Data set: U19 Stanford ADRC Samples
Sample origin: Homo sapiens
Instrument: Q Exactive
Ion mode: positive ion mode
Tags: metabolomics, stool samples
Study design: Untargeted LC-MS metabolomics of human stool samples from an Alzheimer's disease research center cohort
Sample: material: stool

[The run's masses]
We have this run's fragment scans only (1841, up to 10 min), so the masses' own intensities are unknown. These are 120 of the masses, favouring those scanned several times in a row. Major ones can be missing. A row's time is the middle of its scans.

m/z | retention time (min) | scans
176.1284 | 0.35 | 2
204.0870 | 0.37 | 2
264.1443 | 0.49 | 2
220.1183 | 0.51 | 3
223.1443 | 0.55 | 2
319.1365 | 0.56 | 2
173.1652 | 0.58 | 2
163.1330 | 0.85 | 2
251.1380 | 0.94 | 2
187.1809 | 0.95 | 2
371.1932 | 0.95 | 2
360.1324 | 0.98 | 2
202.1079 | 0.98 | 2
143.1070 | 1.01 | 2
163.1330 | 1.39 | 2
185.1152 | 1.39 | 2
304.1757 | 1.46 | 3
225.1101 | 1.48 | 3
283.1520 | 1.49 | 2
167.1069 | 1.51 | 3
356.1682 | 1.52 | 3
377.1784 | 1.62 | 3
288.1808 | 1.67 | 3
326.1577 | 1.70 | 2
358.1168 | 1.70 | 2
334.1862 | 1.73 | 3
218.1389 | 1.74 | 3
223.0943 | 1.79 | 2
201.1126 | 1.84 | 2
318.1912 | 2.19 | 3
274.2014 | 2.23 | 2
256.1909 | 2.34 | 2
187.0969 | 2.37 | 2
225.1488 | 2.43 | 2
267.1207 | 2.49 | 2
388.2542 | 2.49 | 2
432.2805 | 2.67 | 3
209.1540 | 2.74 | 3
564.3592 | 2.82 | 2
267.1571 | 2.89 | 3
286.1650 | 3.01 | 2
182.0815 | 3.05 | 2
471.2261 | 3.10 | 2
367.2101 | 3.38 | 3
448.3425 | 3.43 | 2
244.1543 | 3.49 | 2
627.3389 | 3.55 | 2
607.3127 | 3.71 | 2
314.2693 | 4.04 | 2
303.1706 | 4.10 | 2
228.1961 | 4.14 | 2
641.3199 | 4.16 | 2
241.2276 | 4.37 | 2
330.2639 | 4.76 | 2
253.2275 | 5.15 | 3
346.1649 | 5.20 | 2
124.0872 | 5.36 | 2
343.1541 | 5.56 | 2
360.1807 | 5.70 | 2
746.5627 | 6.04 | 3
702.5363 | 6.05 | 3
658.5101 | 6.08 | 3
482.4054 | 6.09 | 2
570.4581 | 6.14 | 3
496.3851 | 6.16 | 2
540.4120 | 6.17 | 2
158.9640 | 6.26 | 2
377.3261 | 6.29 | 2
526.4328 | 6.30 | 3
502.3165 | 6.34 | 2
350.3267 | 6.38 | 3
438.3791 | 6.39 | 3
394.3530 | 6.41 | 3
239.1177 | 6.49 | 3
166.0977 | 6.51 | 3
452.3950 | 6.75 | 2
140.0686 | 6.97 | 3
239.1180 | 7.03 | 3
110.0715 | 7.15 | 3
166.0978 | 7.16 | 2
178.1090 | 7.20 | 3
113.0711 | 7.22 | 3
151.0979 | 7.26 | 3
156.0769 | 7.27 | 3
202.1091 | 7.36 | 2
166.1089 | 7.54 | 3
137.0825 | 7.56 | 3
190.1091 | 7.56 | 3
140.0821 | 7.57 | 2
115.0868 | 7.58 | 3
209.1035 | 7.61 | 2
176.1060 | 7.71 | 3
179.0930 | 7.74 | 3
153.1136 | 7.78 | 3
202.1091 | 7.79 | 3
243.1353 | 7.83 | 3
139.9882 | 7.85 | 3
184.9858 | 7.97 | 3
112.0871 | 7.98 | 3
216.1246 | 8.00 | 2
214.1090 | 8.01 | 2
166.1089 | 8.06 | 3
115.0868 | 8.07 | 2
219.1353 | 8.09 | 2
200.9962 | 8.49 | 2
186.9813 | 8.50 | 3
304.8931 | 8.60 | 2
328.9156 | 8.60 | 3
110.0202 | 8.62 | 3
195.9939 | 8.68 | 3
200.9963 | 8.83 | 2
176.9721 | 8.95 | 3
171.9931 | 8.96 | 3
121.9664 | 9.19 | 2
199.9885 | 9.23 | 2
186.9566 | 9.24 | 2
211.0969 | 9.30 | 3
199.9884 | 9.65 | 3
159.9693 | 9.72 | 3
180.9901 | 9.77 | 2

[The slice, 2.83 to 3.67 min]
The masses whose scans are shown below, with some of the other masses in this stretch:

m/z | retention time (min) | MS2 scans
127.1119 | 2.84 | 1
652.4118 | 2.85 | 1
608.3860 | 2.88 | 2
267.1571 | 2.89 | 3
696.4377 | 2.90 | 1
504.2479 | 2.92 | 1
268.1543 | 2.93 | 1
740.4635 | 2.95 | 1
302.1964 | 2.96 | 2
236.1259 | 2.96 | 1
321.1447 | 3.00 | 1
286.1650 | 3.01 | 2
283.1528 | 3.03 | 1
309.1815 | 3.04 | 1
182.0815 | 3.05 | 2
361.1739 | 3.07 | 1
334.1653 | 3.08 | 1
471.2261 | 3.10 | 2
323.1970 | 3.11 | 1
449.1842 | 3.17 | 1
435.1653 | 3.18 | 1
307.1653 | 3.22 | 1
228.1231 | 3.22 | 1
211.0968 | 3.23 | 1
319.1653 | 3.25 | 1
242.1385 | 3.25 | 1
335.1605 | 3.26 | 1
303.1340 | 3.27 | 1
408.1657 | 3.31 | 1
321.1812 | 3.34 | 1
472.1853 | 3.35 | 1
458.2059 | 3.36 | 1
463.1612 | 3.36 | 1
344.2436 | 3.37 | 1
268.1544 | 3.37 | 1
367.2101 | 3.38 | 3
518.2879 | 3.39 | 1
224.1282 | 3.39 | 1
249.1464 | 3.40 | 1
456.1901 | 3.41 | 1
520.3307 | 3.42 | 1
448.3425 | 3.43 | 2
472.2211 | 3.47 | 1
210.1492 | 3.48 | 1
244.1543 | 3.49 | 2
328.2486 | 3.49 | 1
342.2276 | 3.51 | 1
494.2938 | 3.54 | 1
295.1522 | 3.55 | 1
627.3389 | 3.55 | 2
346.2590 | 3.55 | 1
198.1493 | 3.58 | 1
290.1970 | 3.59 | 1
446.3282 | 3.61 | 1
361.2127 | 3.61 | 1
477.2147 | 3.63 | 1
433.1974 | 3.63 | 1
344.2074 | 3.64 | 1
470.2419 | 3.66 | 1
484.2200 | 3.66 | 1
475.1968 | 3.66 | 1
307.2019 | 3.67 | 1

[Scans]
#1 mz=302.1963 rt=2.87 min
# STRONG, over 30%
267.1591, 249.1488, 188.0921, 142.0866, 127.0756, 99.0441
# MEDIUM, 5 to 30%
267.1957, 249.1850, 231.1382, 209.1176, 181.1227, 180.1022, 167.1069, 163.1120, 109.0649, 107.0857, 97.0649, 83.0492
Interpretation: Composition C15H28NO5+; not identified further.
Annotated peaks: 83.0492 = C5H7O+; 97.0649 = C6H9O+; 99.0441 = C5H7O2+; 107.0857 = C8H11+ (loss of C7H17NO5); 109.0649 = C7H9O+ (loss of C8H19NO4); 127.0756 = C7H11O2+ (loss of C8H17NO3); 163.1120 = C11H15O+; 167.1069 = C10H15O2+ (loss of C5H13NO3); 181.1227 = C11H17O2+ (loss of C4H11NO3); 188.0921 = C8H14NO4+ (loss of C7H14O); 209.1176 = C12H17O3+; 231.1382 = C15H19O2+; 249.1488 = C15H21O3+ (loss of 2 H2O + NH3); 267.1591 = C15H23O4+ (loss of H2O + NH3)

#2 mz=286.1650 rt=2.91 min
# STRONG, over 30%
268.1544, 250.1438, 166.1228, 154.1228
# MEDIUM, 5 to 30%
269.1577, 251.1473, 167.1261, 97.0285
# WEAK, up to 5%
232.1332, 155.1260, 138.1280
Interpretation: Ion C14H24NO5+, likely [M+H]+ of C14H23NO5; structure open.
Annotated peaks: 97.0285 = C5H5O2+ (loss of C9H19NO3); 154.1228 = C9H16NO+ (loss of C5H8O4); 166.1228 = C10H16NO+ (loss of C4H8O4); 232.1332 = C14H18NO2+ (loss of 3 H2O); 250.1438 = C14H20NO3+ (loss of 2 H2O); 268.1544 = C14H22NO4+ (loss of H2O)

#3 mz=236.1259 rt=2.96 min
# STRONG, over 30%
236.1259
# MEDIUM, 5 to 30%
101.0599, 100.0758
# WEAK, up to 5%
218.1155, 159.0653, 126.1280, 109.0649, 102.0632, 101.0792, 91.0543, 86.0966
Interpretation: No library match. Ranked ion formulas (unconfirmed): C11H19NNaO3+ 0.21. Low-mass fragments fit 126.1280 C8H16N+, 101.0599 C5H9O2+, 100.0758 C5H10NO+, 86.0966 C5H12N+. Often a marker: 86.0966 (leucine or isoleucine immonium); isomers are possible.

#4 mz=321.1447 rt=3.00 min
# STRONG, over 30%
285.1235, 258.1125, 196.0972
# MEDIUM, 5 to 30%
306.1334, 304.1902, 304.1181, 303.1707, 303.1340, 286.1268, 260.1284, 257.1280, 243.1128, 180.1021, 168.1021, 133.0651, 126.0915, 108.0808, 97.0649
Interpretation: Ion formula probably C16H21N2O5+.
Annotated peaks: 97.0649 = C6H9O+; 108.0808 = C7H10N+; 126.0915 = C7H12NO+ (loss of C9H9NO4); 133.0651 = C9H9O+ (loss of C7H12N2O4); 168.1021 = C9H14NO2+ (loss of C7H7NO3); 180.1021 = C10H14NO2+ (loss of C6H7NO3); 196.0972 = C10H14NO3+ (loss of C6H7NO2); 243.1128 = C14H15N2O2+ (loss of C2H6O3); 257.1280 = C15H17N2O2+ (loss of CH2O2 + H2O); 258.1125 = C15H16NO3+ (loss of CH5NO2); 260.1284 = C15H18NO3+ (loss of CH3NO2); 285.1235 = C16H17N2O3+ (loss of 2 H2O); 303.1340 = C16H19N2O4+ (loss of H2O); 304.1181 = C16H18NO5+ (loss of NH3)

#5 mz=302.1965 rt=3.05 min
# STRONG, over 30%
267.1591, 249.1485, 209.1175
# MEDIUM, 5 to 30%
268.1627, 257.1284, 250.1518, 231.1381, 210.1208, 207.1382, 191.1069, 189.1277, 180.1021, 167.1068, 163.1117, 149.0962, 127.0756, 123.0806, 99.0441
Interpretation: Ion C15H28NO5+, likely [M+NH4]+ of C15H24O5; structure open.
Annotated peaks: 99.0441 = C5H7O2+; 123.0806 = C8H11O+ (loss of C7H17NO4); 127.0756 = C7H11O2+ (loss of C8H17NO3); 149.0962 = C10H13O+; 163.1117 = C11H15O+; 167.1068 = C10H15O2+ (loss of C5H13NO3); 189.1277 = C13H17O+; 191.1069 = C12H15O2+; 207.1382 = C13H19O2+; 209.1175 = C12H17O3+; 231.1381 = C15H19O2+; 249.1485 = C15H21O3+ (loss of 2 H2O + NH3); 267.1591 = C15H23O4+ (loss of H2O + NH3)

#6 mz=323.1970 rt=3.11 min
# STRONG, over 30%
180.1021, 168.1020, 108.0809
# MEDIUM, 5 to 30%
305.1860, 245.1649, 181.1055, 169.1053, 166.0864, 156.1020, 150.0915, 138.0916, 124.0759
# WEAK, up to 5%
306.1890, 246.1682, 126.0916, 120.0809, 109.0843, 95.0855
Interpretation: Ion formula probably C17H27N2O4+.
Annotated peaks: 108.0809 = C7H10N+; 124.0759 = C7H10NO+ (loss of C10H17NO3); 138.0916 = C8H12NO+ (loss of C9H15NO3); 150.0915 = C9H12NO+ (loss of C8H15NO3); 156.1020 = C8H14NO2+ (loss of C9H13NO2); 166.0864 = C9H12NO2+ (loss of C8H15NO2); 168.1020 = C9H14NO2+ (loss of C8H13NO2); 180.1021 = C10H14NO2+ (loss of C7H13NO2); 245.1649 = C15H21N2O+ (loss of C2H6O3); 305.1860 = C17H25N2O3+ (loss of H2O)

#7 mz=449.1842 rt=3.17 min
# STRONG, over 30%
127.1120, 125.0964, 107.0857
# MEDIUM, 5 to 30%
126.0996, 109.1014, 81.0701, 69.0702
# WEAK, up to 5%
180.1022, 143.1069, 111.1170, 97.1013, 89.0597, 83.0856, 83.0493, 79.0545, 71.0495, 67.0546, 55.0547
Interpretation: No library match. Ranked ion formulas (unconfirmed): C20H33O9S+ 0.24; C22H30N2O6P+ 0.17; C23H30ClN2O5+ 0.13. Low-mass fragments fit 127.1120 C8H15O+, 125.0964 C8H13O+, 109.1014 C8H13+, 107.0857 C8H11+, 81.0701 C6H9+, 69.0702 C5H9+.

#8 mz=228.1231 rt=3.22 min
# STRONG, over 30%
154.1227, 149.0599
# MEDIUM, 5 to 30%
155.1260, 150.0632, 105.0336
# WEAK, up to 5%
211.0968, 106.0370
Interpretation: Composition C11H18NO4+; not identified further. Class: Benzene and substituted derivatives.
Annotated peaks: 105.0336 = C7H5O+; 149.0599 = C9H9O2+; 154.1227 = C9H16NO+ (loss of C2H2O3)

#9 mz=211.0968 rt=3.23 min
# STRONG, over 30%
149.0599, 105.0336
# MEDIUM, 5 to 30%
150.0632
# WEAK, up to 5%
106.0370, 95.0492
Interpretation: Tentatively 2-(2-Hydroxyethoxy)ethyl benzoate, O=C(OCCOCCO)c1ccccc1 or a related isomer (C11H14O4, [M+H]+). Class: Benzene and substituted derivatives.
Candidates for C11H14O4 [M+H]+, with the chance of each: 44% 2-(2-Hydroxyethoxy)ethyl benzoate, O=C(OCCOCCO)c1ccccc1; 56% not listed
Annotated peaks: 105.0336 = C7H5O+ (loss of C4H10O3); 149.0599 = C9H9O2+ (loss of C2H6O2)

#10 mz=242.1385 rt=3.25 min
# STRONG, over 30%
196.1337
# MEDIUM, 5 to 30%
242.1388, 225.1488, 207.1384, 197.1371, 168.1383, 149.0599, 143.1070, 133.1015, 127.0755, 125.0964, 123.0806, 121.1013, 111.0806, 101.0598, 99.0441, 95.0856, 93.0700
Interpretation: Ion C12H20NO4+, likely [M+H]+ of C12H19NO4; structure open.
Candidates for C12H19NO4 [M+H]+, with the chance of each: 7% CCC(C)(C)C(=O)C(=O)N1CCCC1C(=O)O; 4% CCCCCCC(=O)N1C(=O)CCC1C(=O)O (in silico); 89% not listed
Annotated peaks: 93.0700 = C7H9+ (loss of C5H11NO4); 95.0856 = C7H11+ (loss of C5H9NO4); 99.0441 = C5H7O2+ (loss of C7H13NO2); 101.0598 = C5H9O2+ (loss of C7H11NO2); 111.0806 = C7H11O+ (loss of C5H9NO3); 121.1013 = C9H13+ (loss of C3H7NO4); 123.0806 = C8H11O+ (loss of C4H9NO3); 125.0964 = C8H13O+ (loss of C4H7NO3); 127.0755 = C7H11O2+ (loss of C5H9NO2); 133.1015 = C10H13+ (loss of C2H7NO4); 143.1070 = C8H15O2+ (loss of C4H5NO2); 149.0599 = C9H9O2+; 168.1383 = C10H18NO+ (loss of C2H2O3); 196.1337 = C11H18NO2+ (loss of CH2O2); 242.1388 = precursor

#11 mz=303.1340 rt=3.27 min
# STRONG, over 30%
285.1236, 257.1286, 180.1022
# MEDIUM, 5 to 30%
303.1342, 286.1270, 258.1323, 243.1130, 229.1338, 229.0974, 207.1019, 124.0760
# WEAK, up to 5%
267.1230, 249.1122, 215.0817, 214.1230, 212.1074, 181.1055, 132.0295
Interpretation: Composition C16H19N2O4+; not identified further.
Annotated peaks: 124.0760 = C7H10NO+ (loss of C9H9NO3); 132.0295 = C4H6NO4+ (loss of C12H13N); 180.1022 = C10H14NO2+ (loss of C6H5NO2); 207.1019 = C12H15O3+ (loss of C4H4N2O); 212.1074 = C14H14NO+ (loss of C2H5NO3); 215.0817 = C12H11N2O2+ (loss of C4H8O2); 229.0974 = C13H13N2O2+ (loss of C3H6O2); 229.1338 = C14H17N2O+ (loss of C2H2O3); 243.1130 = C14H15N2O2+ (loss of C2H4O2); 249.1122 = C14H17O4+ (loss of C2H2N2); 257.1286 = C15H17N2O2+ (loss of CH2O2); 285.1236 = C16H17N2O3+ (loss of H2O); 303.1342 = precursor

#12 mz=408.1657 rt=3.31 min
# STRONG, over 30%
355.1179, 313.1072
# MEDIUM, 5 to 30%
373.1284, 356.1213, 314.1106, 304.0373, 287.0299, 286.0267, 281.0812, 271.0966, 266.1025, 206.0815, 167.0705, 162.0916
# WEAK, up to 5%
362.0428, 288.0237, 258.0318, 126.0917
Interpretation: Ion C20H26NO8+, likely [M+NH4]+ of C20H22O8; structure open.
Candidates for C20H22O8 [M+NH4]+, with the chance of each: 34% COc1cc(CCC(=O)O)cc(-c2cc(CCC(=O)O)cc(OC)c2O)c1O; 5% COc1ccc(-c2c(C(=O)O)cc(OC)c(OC)c2OC)c(CCC(=O)O)c1; 61% not listed
Annotated peaks: 162.0916 = C10H12NO+; 167.0705 = C9H11O3+; 206.0815 = C11H12NO3+; 266.1025 = C13H16NO5+ (loss of C7H10O3); 271.0966 = C16H15O4+ (loss of C4H11NO4); 281.0812 = C17H13O4+; 313.1072 = C18H17O5+; 355.1179 = C20H19O6+ (loss of 2 H2O + NH3); 373.1284 = C20H21O7+ (loss of H2O + NH3)

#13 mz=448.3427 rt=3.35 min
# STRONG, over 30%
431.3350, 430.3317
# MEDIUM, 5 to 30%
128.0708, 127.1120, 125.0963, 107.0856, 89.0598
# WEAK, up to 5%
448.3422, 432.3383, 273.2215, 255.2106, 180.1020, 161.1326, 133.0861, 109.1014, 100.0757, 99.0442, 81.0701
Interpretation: Composition C27H46NO4+; not identified further. Class: Steroids and steroid derivatives.
Annotated peaks: 100.0757 = C5H10NO+; 107.0856 = C8H11+; 109.1014 = C8H13+; 125.0963 = C8H13O+; 127.1120 = C8H15O+; 128.0708 = C6H10NO2+; 430.3317 = C27H44NO3+ (loss of H2O); 448.3422 = precursor

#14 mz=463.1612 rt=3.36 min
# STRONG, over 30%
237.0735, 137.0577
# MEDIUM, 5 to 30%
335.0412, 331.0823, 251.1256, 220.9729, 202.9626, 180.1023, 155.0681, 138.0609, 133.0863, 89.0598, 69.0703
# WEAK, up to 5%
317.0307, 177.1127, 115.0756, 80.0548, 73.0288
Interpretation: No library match. No formula scored well. Low-mass fragments fit 133.0863 C6H13O3+, 89.0598 C4H9O2+, 69.0703 C5H9+.

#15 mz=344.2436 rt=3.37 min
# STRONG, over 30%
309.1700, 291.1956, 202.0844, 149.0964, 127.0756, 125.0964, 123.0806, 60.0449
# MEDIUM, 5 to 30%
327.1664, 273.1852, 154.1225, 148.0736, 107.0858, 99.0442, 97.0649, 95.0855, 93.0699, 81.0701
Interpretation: Ion formula probably C18H34NO5+.
Annotated peaks: 81.0701 = C6H9+; 93.0699 = C7H9+; 95.0855 = C7H11+; 97.0649 = C6H9O+; 99.0442 = C5H7O2+; 107.0858 = C8H11+; 123.0806 = C8H11O+; 125.0964 = C8H13O+; 127.0756 = C7H11O2+; 149.0964 = C10H13O+; 154.1225 = C9H16NO+ (loss of C9H18O4); 273.1852 = C18H25O2+; 291.1956 = C18H27O3+ (loss of 2 H2O + NH3)

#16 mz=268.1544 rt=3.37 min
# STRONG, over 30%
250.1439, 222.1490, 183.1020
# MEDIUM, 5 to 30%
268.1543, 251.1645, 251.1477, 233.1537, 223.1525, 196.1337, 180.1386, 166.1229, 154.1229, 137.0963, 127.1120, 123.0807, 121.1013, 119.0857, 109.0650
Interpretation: Ion C14H22NO4+, likely [M+H]+ of C14H21NO4; structure open.
Annotated peaks: 109.0650 = C7H9O+ (loss of C7H13NO3); 119.0857 = C9H11+ (loss of C5H11NO4); 121.1013 = C9H13+ (loss of C5H9NO4); 123.0807 = C8H11O+ (loss of C6H11NO3); 127.1120 = C8H15O+ (loss of C6H7NO3); 137.0963 = C9H13O+ (loss of C5H9NO3); 154.1229 = C9H16NO+ (loss of C5H6O3); 166.1229 = C10H16NO+ (loss of C4H6O3); 180.1386 = C11H18NO+ (loss of C3H4O3); 183.1020 = C10H15O3+ (loss of C4H7NO); 196.1337 = C11H18NO2+ (loss of C3H4O2); 222.1490 = C13H20NO2+ (loss of CH2O2); 250.1439 = C14H20NO3+ (loss of H2O); 268.1543 = precursor

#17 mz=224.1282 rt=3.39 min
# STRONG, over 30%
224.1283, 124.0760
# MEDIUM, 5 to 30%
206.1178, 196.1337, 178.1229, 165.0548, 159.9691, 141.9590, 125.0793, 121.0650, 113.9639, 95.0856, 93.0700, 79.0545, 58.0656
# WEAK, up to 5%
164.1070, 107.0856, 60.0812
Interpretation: Composition C12H18NO3+; not identified further.
Annotated peaks: 58.0656 = C3H8N+ (loss of C9H10O3); 60.0812 = C3H10N+ (loss of C9H8O3); 79.0545 = C6H7+ (loss of C6H11NO3); 93.0700 = C7H9+ (loss of C5H9NO3); 95.0856 = C7H11+ (loss of C5H7NO3); 107.0856 = C8H11+ (loss of C4H7NO3); 121.0650 = C8H9O+ (loss of C4H9NO2); 124.0760 = C7H10NO+ (loss of C5H8O2); 164.1070 = C10H14NO+ (loss of C2H4O2); 165.0548 = C9H9O3+ (loss of C3H9N); 178.1229 = C11H16NO+ (loss of CH2O2); 196.1337 = C11H18NO2+ (loss of CO); 206.1178 = C12H16NO2+ (loss of H2O); 224.1283 = precursor

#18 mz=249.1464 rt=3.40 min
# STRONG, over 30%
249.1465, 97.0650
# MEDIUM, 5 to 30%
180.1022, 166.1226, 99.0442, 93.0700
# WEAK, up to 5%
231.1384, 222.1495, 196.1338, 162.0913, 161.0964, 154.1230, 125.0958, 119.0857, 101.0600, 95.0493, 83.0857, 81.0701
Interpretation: Ion C13H22NaO3+, likely [M+Na]+ of C13H22O3; structure open. This ion alone may not settle the call.
Annotated peaks: 81.0701 = C6H9+ (loss of C7H13NaO3); 83.0857 = C6H11+ (loss of C7H11NaO3); 93.0700 = C7H9+ (loss of C6H13NaO3); 95.0493 = C6H7O+ (loss of C7H15NaO2); 97.0650 = C6H9O+ (loss of C7H13NaO2); 99.0442 = C5H7O2+ (loss of C8H15NaO); 101.0600 = C5H9O2+ (loss of C8H13NaO); 119.0857 = C9H11+; 125.0958 = C8H13O+ (loss of C5H9NaO2); 161.0964 = C11H13O+; 249.1465 = precursor

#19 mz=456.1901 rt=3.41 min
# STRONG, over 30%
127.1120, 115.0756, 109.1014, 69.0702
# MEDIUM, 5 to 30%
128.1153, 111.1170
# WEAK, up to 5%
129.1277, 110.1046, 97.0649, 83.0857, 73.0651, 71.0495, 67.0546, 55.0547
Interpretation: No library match. Ranked ion formulas (unconfirmed): C18H34NO10S+ 0.34. Low-mass fragments fit 127.1120 C8H15O+, 115.0756 C6H11O2+, 111.1170 C8H15+, 109.1014 C8H13+, 69.0702 C5H9+.

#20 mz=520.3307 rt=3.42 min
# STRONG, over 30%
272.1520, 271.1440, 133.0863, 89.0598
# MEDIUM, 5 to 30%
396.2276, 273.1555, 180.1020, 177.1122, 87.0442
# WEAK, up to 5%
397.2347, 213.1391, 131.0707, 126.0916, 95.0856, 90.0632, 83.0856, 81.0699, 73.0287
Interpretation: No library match. No formula scored well. Low-mass fragments fit 133.0863 C6H13O3+, 89.0598 C4H9O2+, 87.0442 C4H7O2+. Often a marker: 133.0863 (polyethylene glycol unit), 89.0598 (polyethylene glycol unit); isomers are possible.

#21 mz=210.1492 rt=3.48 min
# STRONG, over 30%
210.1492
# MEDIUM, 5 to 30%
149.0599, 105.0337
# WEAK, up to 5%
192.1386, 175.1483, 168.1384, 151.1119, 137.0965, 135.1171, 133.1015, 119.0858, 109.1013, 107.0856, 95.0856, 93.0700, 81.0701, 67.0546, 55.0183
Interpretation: Ion formula probably C12H20NO2+.
Annotated peaks: 55.0183 = C3H3O+ (loss of C9H17NO); 67.0546 = C5H7+ (loss of C7H13NO2); 81.0701 = C6H9+ (loss of C6H11NO2); 93.0700 = C7H9+ (loss of C5H11NO2); 95.0856 = C7H11+ (loss of C5H9NO2); 105.0337 = C7H5O+; 107.0856 = C8H11+ (loss of C4H9NO2); 109.1013 = C8H13+ (loss of C4H7NO2); 119.0858 = C9H11+ (loss of C3H9NO2); 133.1015 = C10H13+ (loss of C2H7NO2); 135.1171 = C10H15+ (loss of C2H5NO2); 137.0965 = C9H13O+ (loss of C3H7NO); 151.1119 = C10H15O+ (loss of C2H5NO); 168.1384 = C10H18NO+ (loss of C2H2O); 192.1386 = C12H18NO+ (loss of H2O); 210.1492 = precursor

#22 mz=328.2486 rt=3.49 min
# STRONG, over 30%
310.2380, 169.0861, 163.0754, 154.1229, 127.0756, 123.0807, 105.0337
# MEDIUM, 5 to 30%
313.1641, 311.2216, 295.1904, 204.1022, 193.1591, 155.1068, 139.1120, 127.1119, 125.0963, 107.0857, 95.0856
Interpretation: Composition C18H34NO4+; not identified further.
Annotated peaks: 95.0856 = C7H11+; 105.0337 = C7H5O+; 107.0857 = C8H11+; 123.0807 = C8H11O+; 125.0963 = C8H13O+; 127.0756 = C7H11O2+; 127.1119 = C8H15O+; 139.1120 = C9H15O+ (loss of C9H19NO3); 154.1229 = C9H16NO+ (loss of C9H18O3); 155.1068 = C9H15O2+ (loss of C9H19NO2); 163.0754 = C10H11O2+; 169.0861 = C9H13O3+ (loss of C9H21NO); 193.1591 = C13H21O+ (loss of C5H13NO3); 310.2380 = C18H32NO3+ (loss of H2O); 311.2216 = C18H31O4+ (loss of NH3)

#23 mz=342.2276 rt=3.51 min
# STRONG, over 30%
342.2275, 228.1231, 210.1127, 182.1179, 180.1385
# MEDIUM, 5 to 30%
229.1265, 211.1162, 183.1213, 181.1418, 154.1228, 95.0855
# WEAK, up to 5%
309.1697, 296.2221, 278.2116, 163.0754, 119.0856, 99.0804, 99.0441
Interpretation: Ion C18H32NO5+, likely [M+H]+ of C18H31NO5; structure open. Class: Carboxylic acids and derivatives.
Annotated peaks: 95.0855 = C7H11+; 154.1228 = C9H16NO+ (loss of C9H16O4); 180.1385 = C11H18NO+ (loss of C7H14O4); 182.1179 = C10H16NO2+ (loss of C8H16O3); 210.1127 = C11H16NO3+ (loss of C7H16O2); 228.1231 = C11H18NO4+ (loss of C7H14O); 342.2275 = precursor

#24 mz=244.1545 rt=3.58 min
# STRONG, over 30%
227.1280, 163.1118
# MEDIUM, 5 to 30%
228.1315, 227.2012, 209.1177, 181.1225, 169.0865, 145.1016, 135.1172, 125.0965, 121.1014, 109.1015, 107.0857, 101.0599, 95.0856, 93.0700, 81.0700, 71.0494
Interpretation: Composition C12H22NO4+; not identified further.
Annotated peaks: 71.0494 = C4H7O+ (loss of C8H15NO3); 81.0700 = C6H9+ (loss of C6H13NO4); 93.0700 = C7H9+ (loss of C5H13NO4); 95.0856 = C7H11+ (loss of C5H11NO4); 101.0599 = C5H9O2+ (loss of C7H13NO2); 107.0857 = C8H11+ (loss of C4H11NO4); 109.1015 = C8H13+ (loss of C4H9NO4); 121.1014 = C9H13+ (loss of C3H9NO4); 125.0965 = C8H13O+ (loss of C4H9NO3); 135.1172 = C10H15+ (loss of C2H7NO4); 145.1016 = C11H13+; 163.1118 = C11H15O+; 169.0865 = C9H13O3+ (loss of C3H9NO); 181.1225 = C11H17O2+ (loss of CH5NO2); 209.1177 = C12H17O3+ (loss of H2O + NH3); 227.1280 = C12H19O4+ (loss of NH3)

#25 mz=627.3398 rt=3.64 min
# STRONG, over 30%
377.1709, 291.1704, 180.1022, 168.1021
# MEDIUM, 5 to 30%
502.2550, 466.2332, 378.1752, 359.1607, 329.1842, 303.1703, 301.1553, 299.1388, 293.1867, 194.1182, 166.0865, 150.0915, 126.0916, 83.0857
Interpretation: Ion C33H47N4O8+, likely [M+H]+ of C33H46N4O8; structure open. Class: Tetrapyrroles and derivatives.
Annotated peaks: 83.0857 = C6H11+; 126.0916 = C7H12NO+; 150.0915 = C9H12NO+; 166.0865 = C9H12NO2+; 168.1021 = C9H14NO2+; 180.1022 = C10H14NO2+; 194.1182 = C11H16NO2+; 291.1704 = C16H23N2O3+; 293.1867 = C16H25N2O3+; 299.1388 = C17H19N2O3+; 301.1553 = C17H21N2O3+; 303.1703 = C17H23N2O3+; 329.1842 = C16H27NO6+•; 359.1607 = C19H23N2O5+; 377.1709 = C19H25N2O6+; 466.2332 = C26H32N3O5+ (loss of C7H15NO3); 502.2550 = C26H36N3O7+ (loss of C7H11NO)

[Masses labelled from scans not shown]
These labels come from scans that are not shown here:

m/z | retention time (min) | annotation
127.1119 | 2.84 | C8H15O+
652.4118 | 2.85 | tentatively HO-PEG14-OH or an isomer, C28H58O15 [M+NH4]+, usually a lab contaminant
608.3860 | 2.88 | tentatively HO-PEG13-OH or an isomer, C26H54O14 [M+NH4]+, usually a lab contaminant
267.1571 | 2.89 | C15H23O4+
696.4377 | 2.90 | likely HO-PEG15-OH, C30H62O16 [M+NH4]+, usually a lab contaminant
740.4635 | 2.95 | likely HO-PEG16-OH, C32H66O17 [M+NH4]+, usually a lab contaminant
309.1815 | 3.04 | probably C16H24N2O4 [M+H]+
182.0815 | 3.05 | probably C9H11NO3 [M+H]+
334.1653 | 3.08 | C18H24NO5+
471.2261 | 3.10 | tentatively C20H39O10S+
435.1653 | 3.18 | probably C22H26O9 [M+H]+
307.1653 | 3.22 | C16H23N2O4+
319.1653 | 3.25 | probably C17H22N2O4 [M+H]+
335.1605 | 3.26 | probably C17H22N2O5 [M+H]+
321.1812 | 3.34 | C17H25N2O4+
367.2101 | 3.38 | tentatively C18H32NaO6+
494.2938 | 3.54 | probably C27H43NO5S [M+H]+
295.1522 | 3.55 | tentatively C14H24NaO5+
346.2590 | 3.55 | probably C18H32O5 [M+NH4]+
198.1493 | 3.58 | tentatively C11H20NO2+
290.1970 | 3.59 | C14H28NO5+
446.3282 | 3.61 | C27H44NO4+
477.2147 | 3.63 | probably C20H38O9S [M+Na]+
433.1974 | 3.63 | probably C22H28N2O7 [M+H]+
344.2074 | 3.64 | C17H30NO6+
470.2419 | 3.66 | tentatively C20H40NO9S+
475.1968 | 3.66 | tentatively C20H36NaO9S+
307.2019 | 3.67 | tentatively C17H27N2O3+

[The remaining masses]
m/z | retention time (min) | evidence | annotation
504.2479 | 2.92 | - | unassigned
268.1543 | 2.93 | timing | probably [M+H-H2O]+ of the molecule that gives 286.1650 (C14H23NO5)
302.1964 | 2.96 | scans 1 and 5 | probably C15H24O5 [M+NH4]+
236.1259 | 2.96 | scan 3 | unassigned
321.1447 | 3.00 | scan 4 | tentatively C16H21N2O5+
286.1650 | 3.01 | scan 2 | probably C14H23NO5 [M+H]+
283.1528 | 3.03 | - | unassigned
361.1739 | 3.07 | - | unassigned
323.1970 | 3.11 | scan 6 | tentatively C17H27N2O4+
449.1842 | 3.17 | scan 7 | unassigned
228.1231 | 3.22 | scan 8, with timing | probably [M+NH4]+ of the molecule that gives 211.0968 (tentatively 2-(2-Hydroxyethoxy)ethyl benzoate or an isomer), usually a lab contaminant
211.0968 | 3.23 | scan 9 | tentatively 2-(2-Hydroxyethoxy)ethyl benzoate or an isomer, C11H14O4 [M+H]+, usually a lab contaminant
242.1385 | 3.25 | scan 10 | probably C12H19NO4 [M+H]+
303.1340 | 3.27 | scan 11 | C16H19N2O4+
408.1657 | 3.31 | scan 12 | probably C20H22O8 [M+NH4]+
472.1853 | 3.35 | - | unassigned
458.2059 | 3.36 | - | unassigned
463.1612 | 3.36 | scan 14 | unassigned
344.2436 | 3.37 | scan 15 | tentatively C18H34NO5+
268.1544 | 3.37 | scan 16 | probably C14H21NO4 [M+H]+
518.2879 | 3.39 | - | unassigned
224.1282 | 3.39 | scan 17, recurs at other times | C12H18NO3+ (perhaps background, or a peak's tail)
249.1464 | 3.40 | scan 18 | probably C13H22O3 [M+Na]+
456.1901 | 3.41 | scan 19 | unassigned
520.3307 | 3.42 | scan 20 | unassigned
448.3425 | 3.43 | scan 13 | C27H46NO4+
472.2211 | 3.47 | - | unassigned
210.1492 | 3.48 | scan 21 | tentatively C12H20NO2+
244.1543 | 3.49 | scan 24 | C12H22NO4+
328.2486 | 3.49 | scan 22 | C18H34NO4+
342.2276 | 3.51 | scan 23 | probably C18H31NO5 [M+H]+
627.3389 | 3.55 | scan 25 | probably C33H46N4O8 [M+H]+
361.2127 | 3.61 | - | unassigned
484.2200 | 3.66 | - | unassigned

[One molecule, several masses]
- At 3.01 min, 2 masses probably come from one molecule, C14H23NO5: 286.1650 [M+H]+ and 268.1543 [M+H-H2O]+.
- At 3.23 min, 2 masses probably come from one molecule, tentatively 2-(2-Hydroxyethoxy)ethyl benzoate or an isomer (C11H14O4), usually a lab contaminant: 211.0968 [M+H]+ and 228.1231 [M+NH4]+.